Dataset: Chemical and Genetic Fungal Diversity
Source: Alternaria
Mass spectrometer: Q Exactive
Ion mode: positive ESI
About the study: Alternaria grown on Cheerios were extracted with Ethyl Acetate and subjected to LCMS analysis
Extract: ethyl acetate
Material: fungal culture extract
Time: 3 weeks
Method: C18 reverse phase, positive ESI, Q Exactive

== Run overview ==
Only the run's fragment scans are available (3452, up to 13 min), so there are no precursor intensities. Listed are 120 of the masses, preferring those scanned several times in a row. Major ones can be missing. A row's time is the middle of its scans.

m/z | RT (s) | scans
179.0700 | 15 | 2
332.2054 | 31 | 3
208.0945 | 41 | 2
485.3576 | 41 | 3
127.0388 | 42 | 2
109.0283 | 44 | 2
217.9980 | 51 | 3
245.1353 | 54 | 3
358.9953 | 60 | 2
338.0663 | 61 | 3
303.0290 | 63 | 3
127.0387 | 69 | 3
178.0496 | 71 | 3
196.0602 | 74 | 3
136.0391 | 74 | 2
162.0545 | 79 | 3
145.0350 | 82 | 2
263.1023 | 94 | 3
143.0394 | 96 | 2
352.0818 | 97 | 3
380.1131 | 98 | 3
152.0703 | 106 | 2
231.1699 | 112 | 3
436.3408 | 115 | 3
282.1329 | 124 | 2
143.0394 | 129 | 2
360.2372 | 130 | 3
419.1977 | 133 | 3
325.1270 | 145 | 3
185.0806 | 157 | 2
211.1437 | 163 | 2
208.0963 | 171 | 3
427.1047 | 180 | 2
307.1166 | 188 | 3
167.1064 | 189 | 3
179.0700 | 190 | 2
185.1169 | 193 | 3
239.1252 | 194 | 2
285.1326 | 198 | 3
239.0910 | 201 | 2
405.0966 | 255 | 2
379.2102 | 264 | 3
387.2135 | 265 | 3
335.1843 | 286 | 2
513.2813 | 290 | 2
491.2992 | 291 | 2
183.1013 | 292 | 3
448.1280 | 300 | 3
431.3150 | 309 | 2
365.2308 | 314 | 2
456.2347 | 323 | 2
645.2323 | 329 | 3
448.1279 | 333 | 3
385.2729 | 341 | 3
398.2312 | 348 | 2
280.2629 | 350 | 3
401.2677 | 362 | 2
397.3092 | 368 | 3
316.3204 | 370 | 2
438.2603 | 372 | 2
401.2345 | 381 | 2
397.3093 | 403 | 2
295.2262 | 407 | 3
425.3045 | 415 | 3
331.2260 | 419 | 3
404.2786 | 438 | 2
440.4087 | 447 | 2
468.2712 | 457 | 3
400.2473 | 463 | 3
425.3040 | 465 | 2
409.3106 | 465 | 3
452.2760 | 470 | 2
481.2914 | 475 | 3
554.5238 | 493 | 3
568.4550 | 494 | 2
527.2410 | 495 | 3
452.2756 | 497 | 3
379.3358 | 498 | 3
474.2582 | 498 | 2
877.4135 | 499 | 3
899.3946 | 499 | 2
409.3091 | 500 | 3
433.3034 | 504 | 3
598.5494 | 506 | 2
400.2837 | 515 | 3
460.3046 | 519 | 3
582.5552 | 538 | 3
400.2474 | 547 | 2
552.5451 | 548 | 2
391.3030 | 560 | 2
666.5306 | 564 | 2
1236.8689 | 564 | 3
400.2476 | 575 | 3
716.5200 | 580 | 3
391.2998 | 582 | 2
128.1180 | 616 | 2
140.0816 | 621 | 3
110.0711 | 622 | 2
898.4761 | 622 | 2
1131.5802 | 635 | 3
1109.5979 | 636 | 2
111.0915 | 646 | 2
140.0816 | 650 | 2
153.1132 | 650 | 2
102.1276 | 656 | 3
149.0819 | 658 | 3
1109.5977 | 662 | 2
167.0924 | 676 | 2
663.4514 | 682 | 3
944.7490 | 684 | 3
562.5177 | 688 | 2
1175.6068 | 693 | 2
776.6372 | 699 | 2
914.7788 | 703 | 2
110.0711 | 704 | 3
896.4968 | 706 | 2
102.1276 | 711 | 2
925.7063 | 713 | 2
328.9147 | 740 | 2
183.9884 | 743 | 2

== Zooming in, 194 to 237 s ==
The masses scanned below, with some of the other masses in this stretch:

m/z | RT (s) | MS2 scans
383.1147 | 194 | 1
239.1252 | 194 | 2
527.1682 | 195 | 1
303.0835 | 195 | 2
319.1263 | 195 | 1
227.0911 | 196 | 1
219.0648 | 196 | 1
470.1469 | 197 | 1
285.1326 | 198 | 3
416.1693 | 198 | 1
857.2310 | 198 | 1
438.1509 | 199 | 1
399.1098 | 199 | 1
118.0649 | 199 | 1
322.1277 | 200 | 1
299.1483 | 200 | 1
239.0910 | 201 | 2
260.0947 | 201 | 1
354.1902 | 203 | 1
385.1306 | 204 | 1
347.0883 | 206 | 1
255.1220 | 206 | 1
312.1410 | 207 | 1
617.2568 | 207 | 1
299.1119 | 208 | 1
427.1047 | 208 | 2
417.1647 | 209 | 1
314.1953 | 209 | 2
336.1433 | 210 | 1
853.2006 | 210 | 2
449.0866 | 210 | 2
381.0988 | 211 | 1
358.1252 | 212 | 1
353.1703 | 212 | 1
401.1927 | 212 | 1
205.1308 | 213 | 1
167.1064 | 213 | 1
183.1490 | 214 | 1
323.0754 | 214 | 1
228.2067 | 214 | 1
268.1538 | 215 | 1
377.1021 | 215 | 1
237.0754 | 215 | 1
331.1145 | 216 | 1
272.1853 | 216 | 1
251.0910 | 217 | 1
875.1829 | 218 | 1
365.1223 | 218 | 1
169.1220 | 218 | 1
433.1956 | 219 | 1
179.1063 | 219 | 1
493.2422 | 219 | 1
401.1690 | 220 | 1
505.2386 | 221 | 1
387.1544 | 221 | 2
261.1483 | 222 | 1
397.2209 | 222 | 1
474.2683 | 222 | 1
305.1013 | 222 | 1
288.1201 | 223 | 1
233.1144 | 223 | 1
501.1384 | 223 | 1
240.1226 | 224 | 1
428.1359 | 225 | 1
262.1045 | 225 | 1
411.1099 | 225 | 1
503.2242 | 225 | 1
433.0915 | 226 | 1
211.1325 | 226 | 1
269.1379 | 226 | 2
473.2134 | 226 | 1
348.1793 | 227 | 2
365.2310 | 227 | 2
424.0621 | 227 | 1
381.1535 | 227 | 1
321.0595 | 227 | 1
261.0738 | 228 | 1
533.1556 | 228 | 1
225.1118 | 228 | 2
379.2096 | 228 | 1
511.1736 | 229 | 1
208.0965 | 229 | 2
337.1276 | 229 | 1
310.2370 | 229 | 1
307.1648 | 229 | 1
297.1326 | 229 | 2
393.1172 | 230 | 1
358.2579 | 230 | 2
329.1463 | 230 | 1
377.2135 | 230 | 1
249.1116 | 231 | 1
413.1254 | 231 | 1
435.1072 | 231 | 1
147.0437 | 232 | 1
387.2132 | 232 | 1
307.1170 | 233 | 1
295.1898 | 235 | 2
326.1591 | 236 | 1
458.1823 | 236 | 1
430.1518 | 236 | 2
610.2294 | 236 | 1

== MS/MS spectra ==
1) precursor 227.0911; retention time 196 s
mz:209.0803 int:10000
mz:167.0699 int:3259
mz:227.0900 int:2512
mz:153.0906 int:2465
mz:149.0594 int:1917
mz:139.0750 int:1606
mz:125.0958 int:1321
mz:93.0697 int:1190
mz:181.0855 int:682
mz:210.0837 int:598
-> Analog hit: 3-(4-methoxy-6-oxopyran-2-yl)butanoic acid | COc1cc(C(C)CC(=O)O)oc(=O)c1 | [M+H]+ | delta +14.0157 | +CH2. Likely C11H14O5, observed as [M+H]+. Treat the relationship as a lead only.
Assigned peaks: 93.0697: C7H9+; 125.0958: C8H13O+; 139.0750: C8H11O2+ (C3H4O3 lost); 149.0594: C9H9O2+ (C2H6O3 lost); 153.0906: C9H13O2+ (C2H2O3 lost); 167.0699: C9H11O3+ (C2H4O2 lost); 181.0855: C10H13O3+ (CH2O2 lost); 209.0803: C11H13O4+ (H2O lost); 227.0900: precursor

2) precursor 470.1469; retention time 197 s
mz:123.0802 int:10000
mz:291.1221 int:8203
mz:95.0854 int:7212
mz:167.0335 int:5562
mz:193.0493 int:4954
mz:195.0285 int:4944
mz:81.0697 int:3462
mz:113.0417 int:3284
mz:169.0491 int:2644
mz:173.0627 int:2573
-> Likely formula C21H27NO9S ([M+H]+, ion C21H28NO9S+).
Chance of each structure for C21H27NO9S [M+H]+: CC(=O)NC(CS(=O)C1CCCC(C)OC(=O)Cc2cc(O)cc(O)c2C(=O)C1)C(=O)O (in silico) 21%; none of these 79%
Assigned peaks: 81.0697: C6H9+; 95.0854: C7H11+; 113.0417: C6H9S+; 123.0802: C8H11O+; 167.0335: C8H7O4+; 169.0491: C8H9O4+; 173.0627: C8H13O2S+; 193.0493: C10H9O4+; 195.0285: C9H7O5+; 291.1221: C16H19O5+

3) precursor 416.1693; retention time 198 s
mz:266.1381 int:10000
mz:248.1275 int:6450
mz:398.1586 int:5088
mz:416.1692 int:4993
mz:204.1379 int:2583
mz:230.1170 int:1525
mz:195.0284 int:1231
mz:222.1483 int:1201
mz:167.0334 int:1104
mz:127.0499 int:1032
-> Likely formula C22H25NO7 ([M+H]+, ion C22H26NO7+).
Assigned peaks: 167.0334: C8H7O4+; 195.0284: C9H7O5+; 204.1379: C13H18NO+; 222.1483: C13H20NO2+; 230.1170: C14H16NO2+; 248.1275: C14H18NO3+; 266.1381: C14H20NO4+; 398.1586: C22H24NO6+ (H2O lost); 416.1692: precursor

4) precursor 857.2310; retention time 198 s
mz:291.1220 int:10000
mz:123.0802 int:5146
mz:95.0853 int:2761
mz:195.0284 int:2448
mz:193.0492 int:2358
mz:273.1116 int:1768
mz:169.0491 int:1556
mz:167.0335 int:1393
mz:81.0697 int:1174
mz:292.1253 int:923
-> Best ion formula, uncertain: C38H49O18S2+. This ion alone may not settle the call.
Assigned peaks: 81.0697: C6H9+; 95.0853: C7H11+; 123.0802: C8H11O+; 167.0335: C8H7O4+; 169.0491: C8H9O4+; 193.0492: C10H9O4+; 273.1116: C16H17O4+

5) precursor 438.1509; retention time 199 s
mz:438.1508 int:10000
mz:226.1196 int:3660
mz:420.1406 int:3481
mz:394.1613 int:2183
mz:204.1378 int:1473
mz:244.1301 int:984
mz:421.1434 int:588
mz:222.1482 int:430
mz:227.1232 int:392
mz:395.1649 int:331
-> Comes out with scan 3, and the two masses fit one molecule, C22H25NO7, as [M+H]+ there and [M+Na]+ here. So this ion is probably C22H25NNaO7+.
Assigned peaks: 204.1378: C13H18NO+; 222.1482: C13H20NO2+; 226.1196: C13H17NNaO+; 244.1301: C13H19NNaO2+; 394.1613: C21H25NNaO5+ (CO2 lost); 420.1406: C22H23NNaO6+ (H2O lost); 438.1508: precursor

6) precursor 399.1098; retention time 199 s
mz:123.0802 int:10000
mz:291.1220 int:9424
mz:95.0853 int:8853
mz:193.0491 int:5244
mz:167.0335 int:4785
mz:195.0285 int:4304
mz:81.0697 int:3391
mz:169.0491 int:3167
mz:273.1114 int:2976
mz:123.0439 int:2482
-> Likely formula C18H22O8S ([M+H]+, ion C18H23O8S+).
Chance of each structure for C18H22O8S [M+H]+: CC1CCCC(S(=O)CC(=O)O)CC(=O)c2c(O)cc(O)cc2CC(=O)O1 (in silico) 11%; CC1CCCC(SC(O)C(=O)O)CC(=O)c2c(O)cc(O)cc2CC(=O)O1 (in silico) 4%; none of these 85%
Assigned peaks: 81.0697: C6H9+; 95.0853: C7H11+; 123.0439: C7H7O2+; 123.0802: C8H11O+; 167.0335: C8H7O4+; 169.0491: C8H9O4+; 193.0491: C10H9O4+; 195.0285: C9H7O5+; 273.1114: C16H17O4+; 291.1220: C16H19O5+

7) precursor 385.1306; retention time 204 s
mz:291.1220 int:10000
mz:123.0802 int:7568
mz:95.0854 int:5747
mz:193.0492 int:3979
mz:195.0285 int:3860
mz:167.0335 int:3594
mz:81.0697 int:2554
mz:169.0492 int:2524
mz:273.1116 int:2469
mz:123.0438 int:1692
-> Best ion formula, uncertain: C18H25O7S+. This ion alone may not settle the call.
Assigned peaks: 81.0697: C6H9+; 95.0854: C7H11+; 123.0438: C7H7O2+; 123.0802: C8H11O+; 167.0335: C8H7O4+; 169.0492: C8H9O4+; 193.0492: C10H9O4+; 195.0285: C9H7O5+; 273.1116: C16H17O4+; 291.1220: C16H19O5+ (C2H6O2S lost)

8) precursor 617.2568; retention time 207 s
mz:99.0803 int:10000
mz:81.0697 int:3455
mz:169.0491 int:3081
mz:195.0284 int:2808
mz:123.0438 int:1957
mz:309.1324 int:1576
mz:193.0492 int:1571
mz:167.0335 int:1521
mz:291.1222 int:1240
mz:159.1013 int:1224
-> The ion is C32H41O12+.
Assigned peaks: 81.0697: C6H9+; 99.0803: C6H11O+; 123.0438: C7H7O2+; 159.1013: C8H15O3+; 167.0335: C8H7O4+; 169.0491: C8H9O4+; 193.0492: C10H9O4+; 195.0284: C9H7O5+; 291.1222: C16H19O5+; 309.1324: C16H21O6+

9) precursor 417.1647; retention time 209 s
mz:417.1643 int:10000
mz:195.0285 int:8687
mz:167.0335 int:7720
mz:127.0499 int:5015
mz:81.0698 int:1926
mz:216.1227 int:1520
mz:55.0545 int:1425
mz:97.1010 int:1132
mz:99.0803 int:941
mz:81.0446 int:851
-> Likely formula C21H24N2O7 ([M+H]+, ion C21H25N2O7+).
Assigned peaks: 55.0545: C4H7+; 81.0446: C4H5N2+; 81.0698: C6H9+; 97.1010: C7H13+; 99.0803: C6H11O+; 127.0499: C5H7N2O2+; 167.0335: C8H7O4+; 195.0285: C9H7O5+; 216.1227: C10H18NO4+; 417.1643: precursor

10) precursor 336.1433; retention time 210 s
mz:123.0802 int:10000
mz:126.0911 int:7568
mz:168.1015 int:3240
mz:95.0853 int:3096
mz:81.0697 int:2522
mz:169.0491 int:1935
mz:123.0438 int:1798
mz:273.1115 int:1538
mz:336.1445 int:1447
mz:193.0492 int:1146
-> Likely formula C17H21NO6 ([M+H]+, ion C17H22NO6+).
Chance of each structure for C17H21NO6 [M+H]+: CC1CCCC(NC=O)CC(=O)c2c(O)cc(O)cc2CC(=O)O1 (in silico) 22%; none of these 78%
Assigned peaks: 81.0697: C6H9+; 95.0853: C7H11+; 123.0438: C7H7O2+; 123.0802: C8H11O+; 126.0911: C7H12NO+; 168.1015: C9H14NO2+; 169.0491: C8H9O4+; 193.0492: C10H9O4+; 273.1115: C16H17O4+ (CH5NO2 lost); 336.1445: precursor

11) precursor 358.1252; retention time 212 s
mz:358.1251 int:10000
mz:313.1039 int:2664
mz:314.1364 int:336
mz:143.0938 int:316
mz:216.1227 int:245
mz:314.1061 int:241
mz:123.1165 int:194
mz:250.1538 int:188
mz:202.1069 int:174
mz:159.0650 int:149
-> Elutes with scan 10, and the two masses fit one molecule, C17H21NO6, as [M+H]+ there and [M+Na]+ here. So this ion is probably C17H21NNaO6+.
Assigned peaks: 123.1165: C9H15+; 159.0650: C7H11O4+; 202.1069: C9H16NO4+; 216.1227: C10H18NO4+; 313.1039: C16H18NaO5+ (CH3NO lost); 314.1364: C16H21NNaO4+ (CO2 lost); 358.1251: precursor

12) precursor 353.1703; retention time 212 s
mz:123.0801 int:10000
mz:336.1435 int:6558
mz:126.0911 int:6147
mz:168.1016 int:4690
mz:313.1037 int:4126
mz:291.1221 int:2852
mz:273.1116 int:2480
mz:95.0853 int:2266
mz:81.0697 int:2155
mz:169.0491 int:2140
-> Appears at about the same time as scan 10, and the two masses fit one molecule, C17H21NO6, as [M+H]+ there and [M+NH4]+ here. The ion is then C17H25N2O6+.
Assigned peaks: 81.0697: C6H9+; 95.0853: C7H11+; 123.0801: C8H11O+; 126.0911: C7H12NO+; 168.1016: C9H14NO2+; 169.0491: C8H9O4+; 273.1116: C16H17O4+; 291.1221: C16H19O5+ (CH6N2O lost); 336.1435: C17H22NO6+ (NH3 lost)

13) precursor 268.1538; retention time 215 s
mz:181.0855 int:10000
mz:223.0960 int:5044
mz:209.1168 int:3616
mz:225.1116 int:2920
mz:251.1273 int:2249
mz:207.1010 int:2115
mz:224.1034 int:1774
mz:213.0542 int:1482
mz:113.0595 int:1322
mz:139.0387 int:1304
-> Likely formula C14H18O4 ([M+NH4]+, ion C14H22NO4+).
Assigned peaks: 113.0595: C6H9O2+; 139.0387: C7H7O3+; 181.0855: C10H13O3+ (C4H9NO lost); 207.1010: C12H15O3+ (C2H7NO lost); 209.1168: C12H17O3+ (C2H5NO lost); 223.0960: C12H15O4+ (C2H7N lost); 224.1034: C12H16O4+•; 225.1116: C12H17O4+ (C2H5N lost); 251.1273: C14H19O4+ (NH3 lost)

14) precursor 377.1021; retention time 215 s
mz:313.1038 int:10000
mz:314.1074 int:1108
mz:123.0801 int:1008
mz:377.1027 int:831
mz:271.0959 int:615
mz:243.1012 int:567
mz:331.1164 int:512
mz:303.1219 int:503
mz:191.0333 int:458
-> By mass alone: 123.0801 C8H11O+.

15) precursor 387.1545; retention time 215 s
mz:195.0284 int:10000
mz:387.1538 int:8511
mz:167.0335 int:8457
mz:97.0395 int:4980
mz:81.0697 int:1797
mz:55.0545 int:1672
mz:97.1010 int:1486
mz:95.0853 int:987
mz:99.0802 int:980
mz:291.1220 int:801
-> Likely formula C20H22N2O6 ([M+H]+, ion C20H23N2O6+).
Assigned peaks: 55.0545: C4H7+; 81.0697: C6H9+; 95.0853: C7H11+; 97.0395: C4H5N2O+; 97.1010: C7H13+; 99.0802: C6H11O+; 167.0335: C8H7O4+; 195.0284: C9H7O5+; 291.1220: C16H19O5+ (C4H4N2O lost); 387.1538: precursor

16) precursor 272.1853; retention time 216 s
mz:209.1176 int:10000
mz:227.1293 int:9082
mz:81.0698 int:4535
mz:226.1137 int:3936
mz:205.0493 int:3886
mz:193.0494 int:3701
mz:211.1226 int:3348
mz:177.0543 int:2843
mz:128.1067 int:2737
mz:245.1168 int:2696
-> Best ion formula, uncertain: C14H26NO4+.

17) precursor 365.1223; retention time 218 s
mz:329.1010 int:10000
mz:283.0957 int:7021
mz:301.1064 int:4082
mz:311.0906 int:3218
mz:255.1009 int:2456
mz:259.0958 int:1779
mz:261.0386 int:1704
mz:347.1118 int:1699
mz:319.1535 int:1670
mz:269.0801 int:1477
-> The ion is C18H21O8+.
Assigned peaks: 255.1009: C16H15O3+; 259.0958: C15H15O4+; 261.0386: C13H9O6+; 269.0801: C16H13O4+; 283.0957: C17H15O4+; 301.1064: C17H17O5+ (CH2O2 + H2O lost); 311.0906: C18H15O5+ (3 H2O lost); 329.1010: C18H17O6+ (2 H2O lost); 347.1118: C18H19O7+ (H2O lost)

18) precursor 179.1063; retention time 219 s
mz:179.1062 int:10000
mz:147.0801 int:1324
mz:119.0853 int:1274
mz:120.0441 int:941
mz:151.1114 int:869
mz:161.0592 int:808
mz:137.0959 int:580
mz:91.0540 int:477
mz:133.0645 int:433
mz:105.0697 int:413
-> The ion is C11H15O2+. May be an in-source fragment.
Assigned peaks: 91.0540: C7H7+ (C4H8O2 lost); 105.0697: C8H9+ (C3H6O2 lost); 119.0853: C9H11+ (C2H4O2 lost); 133.0645: C9H9O+ (C2H6O lost); 137.0959: C9H13O+ (C2H2O lost); 147.0801: C10H11O+ (CH4O lost); 151.1114: C10H15O+ (CO lost); 179.1062: precursor

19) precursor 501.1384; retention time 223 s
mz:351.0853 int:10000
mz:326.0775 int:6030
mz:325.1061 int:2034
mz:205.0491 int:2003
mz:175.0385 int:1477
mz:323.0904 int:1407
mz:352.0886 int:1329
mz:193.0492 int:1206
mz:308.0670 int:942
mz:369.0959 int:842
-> The ion is C25H25O11+.
Assigned peaks: 175.0385: C10H7O3+; 193.0492: C10H9O4+; 205.0491: C11H9O4+; 323.0904: C19H15O5+; 325.1061: C19H17O5+; 326.0775: C18H14O6+•; 351.0853: C20H15O6+; 369.0959: C20H17O7+

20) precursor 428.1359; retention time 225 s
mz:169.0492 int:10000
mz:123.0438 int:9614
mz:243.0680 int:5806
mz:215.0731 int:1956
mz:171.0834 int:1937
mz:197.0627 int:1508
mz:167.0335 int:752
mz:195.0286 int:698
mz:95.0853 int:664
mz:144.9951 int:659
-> Likely formula C19H22O8S ([M+NH4]+, ion C19H26NO8S+). Likely class: Macrolides and analogues.
Chance of each structure for C19H22O8S [M+NH4]+: Cyclothiocurvularin A, CC1CCCC2SCC(O)(C(=O)O)C2C(=O)c2c(O)cc(O)cc2CC(=O)O1 7%; CC1CCCC(SCC(=O)C(=O)O)CC(=O)c2c(O)cc(O)cc2CC(=O)O1 (in silico) 3%; none of these 90%
Assigned peaks: 95.0853: C7H11+; 123.0438: C7H7O2+; 144.9951: C5H5O3S+; 167.0335: C8H7O4+; 169.0492: C8H9O4+; 171.0834: C9H15OS+; 195.0286: C9H7O5+; 197.0627: C10H13O2S+; 215.0731: C10H15O3S+; 243.0680: C11H15O4S+

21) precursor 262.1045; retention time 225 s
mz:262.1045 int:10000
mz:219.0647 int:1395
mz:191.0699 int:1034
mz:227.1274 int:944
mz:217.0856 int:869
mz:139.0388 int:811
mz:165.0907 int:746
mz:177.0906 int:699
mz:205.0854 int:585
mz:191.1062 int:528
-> Likely formula C12H17NO4 ([M+Na]+, ion C12H17NNaO4+). This scan alone may not settle the call.
Chance of each structure for C12H17NO4 [M+Na]+: Dihydroisoflavipucine, Cc1cc2c(c(=O)[nH]1)OC(C(O)CC(C)C)O2 12%; none of these 88%
Assigned peaks: 139.0388: C7H7O3+; 165.0907: C10H13O2+ (C2H4NNaO2 lost); 177.0906: C11H13O2+ (CH4NNaO2 lost); 191.0699: C11H11O3+; 191.1062: C12H15O2+ (H2NNaO2 lost); 205.0854: C12H13O3+; 262.1045: precursor

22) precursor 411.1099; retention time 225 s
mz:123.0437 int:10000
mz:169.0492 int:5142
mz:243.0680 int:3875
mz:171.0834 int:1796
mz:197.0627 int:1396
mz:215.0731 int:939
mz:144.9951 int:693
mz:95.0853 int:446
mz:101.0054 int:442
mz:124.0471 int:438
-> Elutes with scan 20, and together they fit one molecule, C19H22O8S, as [M+NH4]+ there and [M+H]+ here. That would make the ion C19H23O8S+.
Chance of each structure for C19H22O8S [M+H]+: Cyclothiocurvularin A, CC1CCCC2SCC(O)(C(=O)O)C2C(=O)c2c(O)cc(O)cc2CC(=O)O1 31%; none of these 69%
Assigned peaks: 95.0853: C7H11+; 101.0054: C4H5OS+; 123.0437: C7H7O2+; 144.9951: C5H5O3S+; 169.0492: C8H9O4+; 171.0834: C9H15OS+; 197.0627: C10H13O2S+; 215.0731: C10H15O3S+; 243.0680: C11H15O4S+

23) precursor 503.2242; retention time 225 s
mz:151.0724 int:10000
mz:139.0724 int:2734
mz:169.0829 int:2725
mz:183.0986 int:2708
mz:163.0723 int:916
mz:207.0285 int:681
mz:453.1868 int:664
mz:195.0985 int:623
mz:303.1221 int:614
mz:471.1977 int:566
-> Ranked ion formulas (unconfirmed): C25H36NaO9+, score 0.26.

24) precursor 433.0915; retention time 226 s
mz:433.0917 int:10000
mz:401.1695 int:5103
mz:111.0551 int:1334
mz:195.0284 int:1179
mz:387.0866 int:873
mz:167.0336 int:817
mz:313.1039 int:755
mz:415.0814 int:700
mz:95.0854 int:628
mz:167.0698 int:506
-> Elutes with scan 20, and the two masses fit one molecule, C19H22O8S, as [M+NH4]+ there and [M+Na]+ here. That would make the ion C19H22NaO8S+.

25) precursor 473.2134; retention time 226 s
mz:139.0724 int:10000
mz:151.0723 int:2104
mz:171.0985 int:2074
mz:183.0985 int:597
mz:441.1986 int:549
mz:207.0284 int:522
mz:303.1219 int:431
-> Best ion formula, uncertain: C24H34NaO8+.
Assigned peaks: 139.0724: C6H12NaO2+; 151.0723: C7H12NaO2+; 171.0985: C7H16NaO3+; 183.0985: C8H16NaO3+; 207.0284: C10H7O5+; 303.1219: C17H19O5+

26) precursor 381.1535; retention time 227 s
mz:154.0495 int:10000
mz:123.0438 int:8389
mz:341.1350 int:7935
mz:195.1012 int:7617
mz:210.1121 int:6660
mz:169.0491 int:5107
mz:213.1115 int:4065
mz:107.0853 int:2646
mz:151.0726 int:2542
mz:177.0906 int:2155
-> Likely formula C19H24O8 ([M+H]+, ion C19H25O8+).
Assigned peaks: 107.0853: C8H11+; 123.0438: C7H7O2+; 169.0491: C8H9O4+; 177.0906: C11H13O2+; 195.1012: C11H15O3+; 213.1115: C11H17O4+

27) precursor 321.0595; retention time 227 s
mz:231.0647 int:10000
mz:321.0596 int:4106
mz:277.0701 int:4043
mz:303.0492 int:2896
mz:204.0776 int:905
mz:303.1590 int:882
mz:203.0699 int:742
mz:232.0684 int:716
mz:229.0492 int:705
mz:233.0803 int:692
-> [M+H]+ of C15H12O8; a weak lead is alternarian acid, COc1cc(O)c(C(=O)O)c(-c2c(C)cc(C(=O)O)oc2=O)c1 or something close to it.
Chance of each structure for C15H12O8 [M+H]+: alternarian acid, COc1cc(O)c(C(=O)O)c(-c2c(C)cc(C(=O)O)oc2=O)c1 10%; Alternatain B, COc1cc(O)c(C(=O)O)c(-c2cc(=O)oc(C(=O)O)c2C)c1 5%; none of these 85%
Assigned peaks: 203.0699: C12H11O3+; 229.0492: C13H9O4+ (C2H4O4 lost); 231.0647: C13H11O4+ (C2H2O4 lost); 233.0803: C13H13O4+ (C2O4 lost); 277.0701: C14H13O6+ (CO2 lost); 303.0492: C15H11O7+ (H2O lost); 321.0596: precursor

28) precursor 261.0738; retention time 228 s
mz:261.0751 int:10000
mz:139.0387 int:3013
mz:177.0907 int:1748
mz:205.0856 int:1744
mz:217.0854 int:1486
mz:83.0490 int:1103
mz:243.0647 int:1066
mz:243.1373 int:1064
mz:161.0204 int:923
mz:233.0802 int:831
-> Precursor loses CO to 233.0802. By mass alone: 139.0387 C7H7O3+, 83.0490 C5H7O+.

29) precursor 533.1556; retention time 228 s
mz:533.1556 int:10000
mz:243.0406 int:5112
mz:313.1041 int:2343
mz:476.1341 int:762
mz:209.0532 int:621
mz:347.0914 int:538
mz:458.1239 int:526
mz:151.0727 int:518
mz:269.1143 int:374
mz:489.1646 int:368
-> Likely formula C23H30N2O9S ([M+Na]+, ion C23H30N2NaO9S+). This ion alone may not settle the call.
Assigned peaks: 151.0727: C7H12NaO2+; 209.0532: C7H10N2NaO4+; 269.1143: C15H18NaO3+; 458.1239: C21H25NNaO7S+ (C2H5NO2 lost); 476.1341: C21H27NNaO8S+ (C2H3NO lost); 489.1646: C22H30N2NaO7S+ (CO2 lost); 533.1556: precursor

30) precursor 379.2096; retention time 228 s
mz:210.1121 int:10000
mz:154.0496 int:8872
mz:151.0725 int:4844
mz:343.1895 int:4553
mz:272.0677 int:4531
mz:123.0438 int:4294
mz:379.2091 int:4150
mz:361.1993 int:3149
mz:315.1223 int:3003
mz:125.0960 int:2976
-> Precursor loses H2O to 361.1993, 2 H2O to 343.1895. By mass alone: 154.0496 C7H8NO3+, 125.0960 C8H13O+, 123.0438 C7H7O2+.

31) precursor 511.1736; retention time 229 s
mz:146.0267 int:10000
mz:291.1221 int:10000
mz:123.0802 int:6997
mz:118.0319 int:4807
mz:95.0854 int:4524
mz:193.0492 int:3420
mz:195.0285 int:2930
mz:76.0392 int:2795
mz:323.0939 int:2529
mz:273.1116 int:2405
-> Appears at about the same time as scan 29, and together they fit one molecule, C23H30N2O9S, as [M+Na]+ there and [M+H]+ here. The ion is then C23H31N2O9S+.
Chance of each structure for C23H30N2O9S [M+H]+: CC(=O)NC(CSC1CCCC(C)OC(=O)Cc2cc(O)cc(O)c2C(=O)C1)C(=O)NCC(=O)O (in silico) 22%; none of these 78%
Assigned peaks: 76.0392: C2H6NO2+; 95.0854: C7H11+; 118.0319: C4H8NOS+; 123.0802: C8H11O+; 146.0267: C5H8NO2S+; 193.0492: C10H9O4+; 195.0285: C9H7O5+; 291.1221: C16H19O5+; 323.0939: C16H19O5S+

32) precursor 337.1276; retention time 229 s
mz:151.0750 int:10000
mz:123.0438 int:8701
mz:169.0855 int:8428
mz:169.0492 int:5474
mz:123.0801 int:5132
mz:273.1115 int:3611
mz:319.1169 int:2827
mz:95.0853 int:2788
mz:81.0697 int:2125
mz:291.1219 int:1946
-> Likely formula C17H20O7 ([M+H]+, ion C17H21O7+).
Assigned peaks: 81.0697: C6H9+; 95.0853: C7H11+; 123.0438: C7H7O2+; 123.0801: C8H11O+; 151.0750: C9H11O2+; 169.0492: C8H9O4+; 169.0855: C9H13O3+; 273.1115: C16H17O4+ (CH2O2 + H2O lost); 291.1219: C16H19O5+ (CH2O2 lost); 319.1169: C17H19O6+ (H2O lost)

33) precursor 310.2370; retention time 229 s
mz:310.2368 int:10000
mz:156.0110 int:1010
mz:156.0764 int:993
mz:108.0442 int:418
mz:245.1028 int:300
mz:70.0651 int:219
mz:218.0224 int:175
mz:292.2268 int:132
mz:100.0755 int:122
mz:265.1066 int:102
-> The ion is C18H32NO3+. This scan alone may not settle the call.

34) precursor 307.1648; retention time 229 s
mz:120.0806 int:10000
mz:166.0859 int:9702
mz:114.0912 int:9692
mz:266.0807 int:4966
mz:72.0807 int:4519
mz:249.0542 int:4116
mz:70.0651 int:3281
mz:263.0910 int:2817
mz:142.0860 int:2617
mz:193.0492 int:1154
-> [M+H]+ of C16H22N2O4; a weak lead is Acetyl-valyl-phenylalanine, CC(=O)NC(C(=O)NC(Cc1ccccc1)C(=O)O)C(C)C or something close to it.
Assigned peaks: 70.0651: C4H8N+; 72.0807: C4H10N+; 114.0912: C6H12NO+; 120.0806: C8H10N+; 142.0860: C7H12NO2+; 166.0859: C9H12NO2+; 193.0492: C10H9O4+

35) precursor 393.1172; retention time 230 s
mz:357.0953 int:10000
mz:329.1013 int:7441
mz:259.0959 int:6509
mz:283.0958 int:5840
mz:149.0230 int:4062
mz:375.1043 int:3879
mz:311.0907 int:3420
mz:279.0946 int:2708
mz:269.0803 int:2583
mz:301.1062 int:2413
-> Precursor loses 2 H2O to 357.0953, CH2O2 + H2O to 329.1013.

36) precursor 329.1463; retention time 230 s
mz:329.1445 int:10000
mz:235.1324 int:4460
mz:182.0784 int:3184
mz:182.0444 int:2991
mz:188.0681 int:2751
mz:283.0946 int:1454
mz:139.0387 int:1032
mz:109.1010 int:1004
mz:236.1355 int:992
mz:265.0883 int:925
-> Comes out with scan 34, and together they fit one molecule, C16H22N2O4, as [M+H]+ there and [M+Na]+ here. Without that clue: By mass alone: 139.0387 C7H7O3+, 109.1010 C8H13+.

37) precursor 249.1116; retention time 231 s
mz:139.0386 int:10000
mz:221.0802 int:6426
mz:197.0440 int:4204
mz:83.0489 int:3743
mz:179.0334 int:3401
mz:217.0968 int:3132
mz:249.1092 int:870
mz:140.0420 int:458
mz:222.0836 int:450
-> Likely formula C14H16O4 ([M+H]+, ion C14H17O4+).
Chance of each structure for C14H16O4 [M+H]+: nigerapyrone D, COc1cc(C=CC(C)=CC(C)=O)oc(=O)c1C 8%; COc1cc(=O)oc(C=CC(C)=CC(C)=O)c1C (in silico) 4%; none of these 88%
Assigned peaks: 83.0489: C5H7O+; 139.0386: C7H7O3+; 179.0334: C9H7O4+ (C5H10 lost); 221.0802: C12H13O4+ (C2H4 lost); 249.1092: precursor

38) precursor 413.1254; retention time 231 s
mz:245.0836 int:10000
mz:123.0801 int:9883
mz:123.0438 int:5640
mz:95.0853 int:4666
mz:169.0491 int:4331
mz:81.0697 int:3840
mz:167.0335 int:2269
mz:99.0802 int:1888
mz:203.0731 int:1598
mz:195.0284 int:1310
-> Likely formula C19H24O8S ([M+H]+, ion C19H25O8S+). Likely class: Macrolides and analogues.
Chance of each structure for C19H24O8S [M+H]+: Sumalarin C, CC1CCCC(SCC(O)C(=O)O)CC(=O)c2c(O)cc(O)cc2CC(=O)O1 24%; none of these 76%
Assigned peaks: 81.0697: C6H9+; 95.0853: C7H11+; 99.0802: C6H11O+; 123.0438: C7H7O2+; 123.0801: C8H11O+; 167.0335: C8H7O4+; 169.0491: C8H9O4+; 195.0284: C9H7O5+; 203.0731: C9H15O3S+; 245.0836: C11H17O4S+

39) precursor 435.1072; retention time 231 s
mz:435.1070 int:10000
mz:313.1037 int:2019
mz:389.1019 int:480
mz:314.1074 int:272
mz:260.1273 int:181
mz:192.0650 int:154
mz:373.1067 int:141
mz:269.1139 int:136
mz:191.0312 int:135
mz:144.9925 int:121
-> Appears at about the same time as scan 38, and together they fit one molecule, C19H24O8S, as [M+H]+ there and [M+Na]+ here. [M+Na]+ of C19H24O8S. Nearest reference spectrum Sumalarin C, CC1CCCC(SCC(O)C(=O)O)CC(=O)c2c(O)cc(O)cc2CC(=O)O1; the fit is partial, so an isomer is as likely.
Assigned peaks: 269.1139: C15H18NaO3+; 313.1037: C16H18NaO5+; 373.1067: C18H22NaO5S+ (CH2O3 lost); 389.1019: C18H22NaO6S+ (CH2O2 lost); 435.1070: precursor

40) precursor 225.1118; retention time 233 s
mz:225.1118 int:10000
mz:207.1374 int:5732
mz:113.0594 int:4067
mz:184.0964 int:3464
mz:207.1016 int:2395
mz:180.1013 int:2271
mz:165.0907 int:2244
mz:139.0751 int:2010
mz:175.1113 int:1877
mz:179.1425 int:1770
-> Best ion formula, uncertain: C12H17O4+.
Assigned peaks: 113.0594: C6H9O2+; 139.0751: C8H11O2+ (C4H6O2 lost); 165.0907: C10H13O2+ (C2H4O2 lost); 207.1016: C12H15O3+ (H2O lost); 225.1118: precursor

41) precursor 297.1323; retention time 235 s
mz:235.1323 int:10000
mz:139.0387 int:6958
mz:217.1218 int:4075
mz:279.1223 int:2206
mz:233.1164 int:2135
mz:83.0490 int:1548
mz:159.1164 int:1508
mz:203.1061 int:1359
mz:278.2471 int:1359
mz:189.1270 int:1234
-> Likely formula C15H20O6 ([M+H]+, ion C15H21O6+).
Assigned peaks: 83.0490: C5H7O+; 139.0387: C7H7O3+; 159.1164: C12H15+; 189.1270: C13H17O+; 203.1061: C13H15O2+ (C2H6O4 lost); 217.1218: C14H17O2+ (CH4O4 lost); 233.1164: C14H17O3+ (CH2O2 + H2O lost); 235.1323: C14H19O3+ (CH2O3 lost); 279.1223: C15H19O5+ (H2O lost)

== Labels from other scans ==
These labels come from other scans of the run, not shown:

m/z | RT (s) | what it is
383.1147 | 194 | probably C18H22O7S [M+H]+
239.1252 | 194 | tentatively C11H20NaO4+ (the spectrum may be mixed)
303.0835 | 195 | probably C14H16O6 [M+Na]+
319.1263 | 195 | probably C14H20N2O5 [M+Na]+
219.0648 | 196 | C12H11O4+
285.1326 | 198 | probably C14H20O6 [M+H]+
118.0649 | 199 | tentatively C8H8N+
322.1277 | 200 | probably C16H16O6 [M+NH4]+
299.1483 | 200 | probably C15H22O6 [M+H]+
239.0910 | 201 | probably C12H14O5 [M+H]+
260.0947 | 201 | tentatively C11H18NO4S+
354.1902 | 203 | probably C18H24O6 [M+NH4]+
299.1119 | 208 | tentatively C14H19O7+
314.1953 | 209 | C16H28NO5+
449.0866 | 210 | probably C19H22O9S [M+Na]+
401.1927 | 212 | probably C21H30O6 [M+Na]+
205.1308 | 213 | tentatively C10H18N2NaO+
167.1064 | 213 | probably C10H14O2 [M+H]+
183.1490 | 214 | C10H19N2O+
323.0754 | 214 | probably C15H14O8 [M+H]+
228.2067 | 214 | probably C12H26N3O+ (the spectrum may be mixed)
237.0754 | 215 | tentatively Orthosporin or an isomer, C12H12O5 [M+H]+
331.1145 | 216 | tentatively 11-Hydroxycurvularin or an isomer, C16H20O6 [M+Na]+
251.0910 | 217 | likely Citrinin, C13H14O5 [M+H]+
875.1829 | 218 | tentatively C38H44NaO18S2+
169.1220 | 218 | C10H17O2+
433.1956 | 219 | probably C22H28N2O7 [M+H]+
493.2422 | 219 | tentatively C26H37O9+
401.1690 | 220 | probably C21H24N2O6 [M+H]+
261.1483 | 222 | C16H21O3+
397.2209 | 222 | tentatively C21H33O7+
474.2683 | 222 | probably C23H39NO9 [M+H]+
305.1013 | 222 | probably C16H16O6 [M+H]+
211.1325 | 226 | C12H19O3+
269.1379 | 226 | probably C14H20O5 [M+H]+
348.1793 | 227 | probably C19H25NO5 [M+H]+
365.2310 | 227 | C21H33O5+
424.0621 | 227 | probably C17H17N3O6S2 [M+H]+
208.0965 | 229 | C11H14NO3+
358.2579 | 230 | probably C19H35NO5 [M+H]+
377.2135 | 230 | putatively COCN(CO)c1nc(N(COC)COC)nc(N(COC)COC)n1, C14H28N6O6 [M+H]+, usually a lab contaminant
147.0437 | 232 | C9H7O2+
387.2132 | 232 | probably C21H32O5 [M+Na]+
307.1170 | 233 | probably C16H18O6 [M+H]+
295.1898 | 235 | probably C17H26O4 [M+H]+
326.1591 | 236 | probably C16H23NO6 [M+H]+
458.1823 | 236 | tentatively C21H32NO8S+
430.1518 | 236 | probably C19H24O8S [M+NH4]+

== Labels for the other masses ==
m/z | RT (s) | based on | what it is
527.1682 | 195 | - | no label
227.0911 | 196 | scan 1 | probably C11H14O5 [M+H]+
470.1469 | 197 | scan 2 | probably C21H27NO9S [M+H]+
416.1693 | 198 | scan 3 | probably C22H25NO7 [M+H]+
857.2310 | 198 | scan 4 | tentatively C38H49O18S2+
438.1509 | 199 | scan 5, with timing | probably [M+Na]+ of the molecule that gives 416.1693 (C22H25NO7)
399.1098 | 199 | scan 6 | probably C18H22O8S [M+H]+
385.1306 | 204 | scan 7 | tentatively C18H25O7S+
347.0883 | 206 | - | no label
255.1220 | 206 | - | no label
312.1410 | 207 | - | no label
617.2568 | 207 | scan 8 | C32H41O12+
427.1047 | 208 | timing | probably [M+H]+ of the molecule that gives 449.0866 (C19H22O9S)
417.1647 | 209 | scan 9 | probably C21H24N2O7 [M+H]+
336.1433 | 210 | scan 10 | probably C17H21NO6 [M+H]+
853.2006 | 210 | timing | probably [2M+H]+ of the molecule that gives 449.0866 (C19H22O9S)
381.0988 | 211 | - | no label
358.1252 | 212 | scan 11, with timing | probably [M+Na]+ of the molecule that gives 336.1433 (C17H21NO6)
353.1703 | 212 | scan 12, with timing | probably [M+NH4]+ of the molecule that gives 336.1433 (C17H21NO6)
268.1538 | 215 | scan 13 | probably C14H18O4 [M+NH4]+
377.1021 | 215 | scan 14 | no label
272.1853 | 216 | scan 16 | tentatively C14H26NO4+
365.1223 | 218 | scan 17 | C18H21O8+
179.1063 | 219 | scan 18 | C11H15O2+
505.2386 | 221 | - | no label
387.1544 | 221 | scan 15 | probably C20H22N2O6 [M+H]+
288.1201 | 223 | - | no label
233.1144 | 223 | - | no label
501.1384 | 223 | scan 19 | C25H25O11+
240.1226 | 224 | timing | probably [M+H]+ of the molecule that gives 262.1045 (C12H17NO4)
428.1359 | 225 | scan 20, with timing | probably [M+NH4]+ of the molecule that gives 411.1099 (C19H22O8S)
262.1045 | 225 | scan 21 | probably C12H17NO4 [M+Na]+
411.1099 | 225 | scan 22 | probably C19H22O8S [M+H]+
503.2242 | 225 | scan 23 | no label
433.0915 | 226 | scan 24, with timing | probably [M+Na]+ of the molecule that gives 411.1099 (C19H22O8S)
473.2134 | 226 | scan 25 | tentatively C24H34NaO8+
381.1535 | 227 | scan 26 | probably C19H24O8 [M+H]+
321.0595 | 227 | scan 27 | tentatively alternarian acid or an isomer, C15H12O8 [M+H]+
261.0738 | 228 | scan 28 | no label
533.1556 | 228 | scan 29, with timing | probably [M+Na]+ of the molecule that gives 511.1736 (C23H30N2O9S)
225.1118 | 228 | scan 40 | tentatively C12H17O4+
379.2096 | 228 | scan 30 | no label
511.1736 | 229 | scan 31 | probably C23H30N2O9S [M+H]+
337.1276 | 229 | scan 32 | probably C17H20O7 [M+H]+
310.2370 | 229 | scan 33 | probably C18H32NO3+
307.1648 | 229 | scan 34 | tentatively Acetyl-valyl-phenylalanine or an isomer, C16H22N2O4 [M+H]+
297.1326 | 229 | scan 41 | probably C15H20O6 [M+H]+
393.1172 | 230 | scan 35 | no label
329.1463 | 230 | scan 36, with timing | probably [M+Na]+ of the molecule that gives 307.1648 (tentatively Acetyl-valyl-phenylalanine or an isomer)
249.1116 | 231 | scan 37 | probably C14H16O4 [M+H]+
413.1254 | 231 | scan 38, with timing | probably [M+H]+ of the molecule that gives 435.1072 (tentatively Sumalarin C or an isomer)
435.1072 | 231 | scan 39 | tentatively Sumalarin C or an isomer, C19H24O8S [M+Na]+
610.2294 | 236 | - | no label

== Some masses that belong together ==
- At 198 s, 2 masses probably come from one molecule, C22H25NO7: 416.1693 [M+H]+ and 438.1509 [M+Na]+.
- At 210 s, 3 masses probably come from one molecule, C17H21NO6: 336.1433 [M+H]+, 358.1252 [M+Na]+ and 353.1703 [M+NH4]+.
- At 210 s, 3 masses probably come from one molecule, C19H22O9S: 449.0866 [M+Na]+, 427.1047 [M+H]+ and 853.2006 [2M+H]+.
- At 225 s, 2 masses probably come from one molecule, C12H17NO4: 262.1045 [M+Na]+ and 240.1226 [M+H]+.
- At 225 s, 3 masses probably come from one molecule, C19H22O8S: 411.1099 [M+H]+, 433.0915 [M+Na]+ and 428.1359 [M+NH4]+.
- At 229 s, 2 masses probably come from one molecule, C23H30N2O9S: 511.1736 [M+H]+ and 533.1556 [M+Na]+.
- At 229 s, 2 masses probably come from one molecule, tentatively Acetyl-valyl-phenylalanine or an isomer (C16H22N2O4): 307.1648 [M+H]+ and 329.1463 [M+Na]+.
- At 231 s, 2 masses probably come from one molecule, tentatively Sumalarin C or an isomer (C19H24O8S): 435.1072 [M+Na]+ and 413.1254 [M+H]+.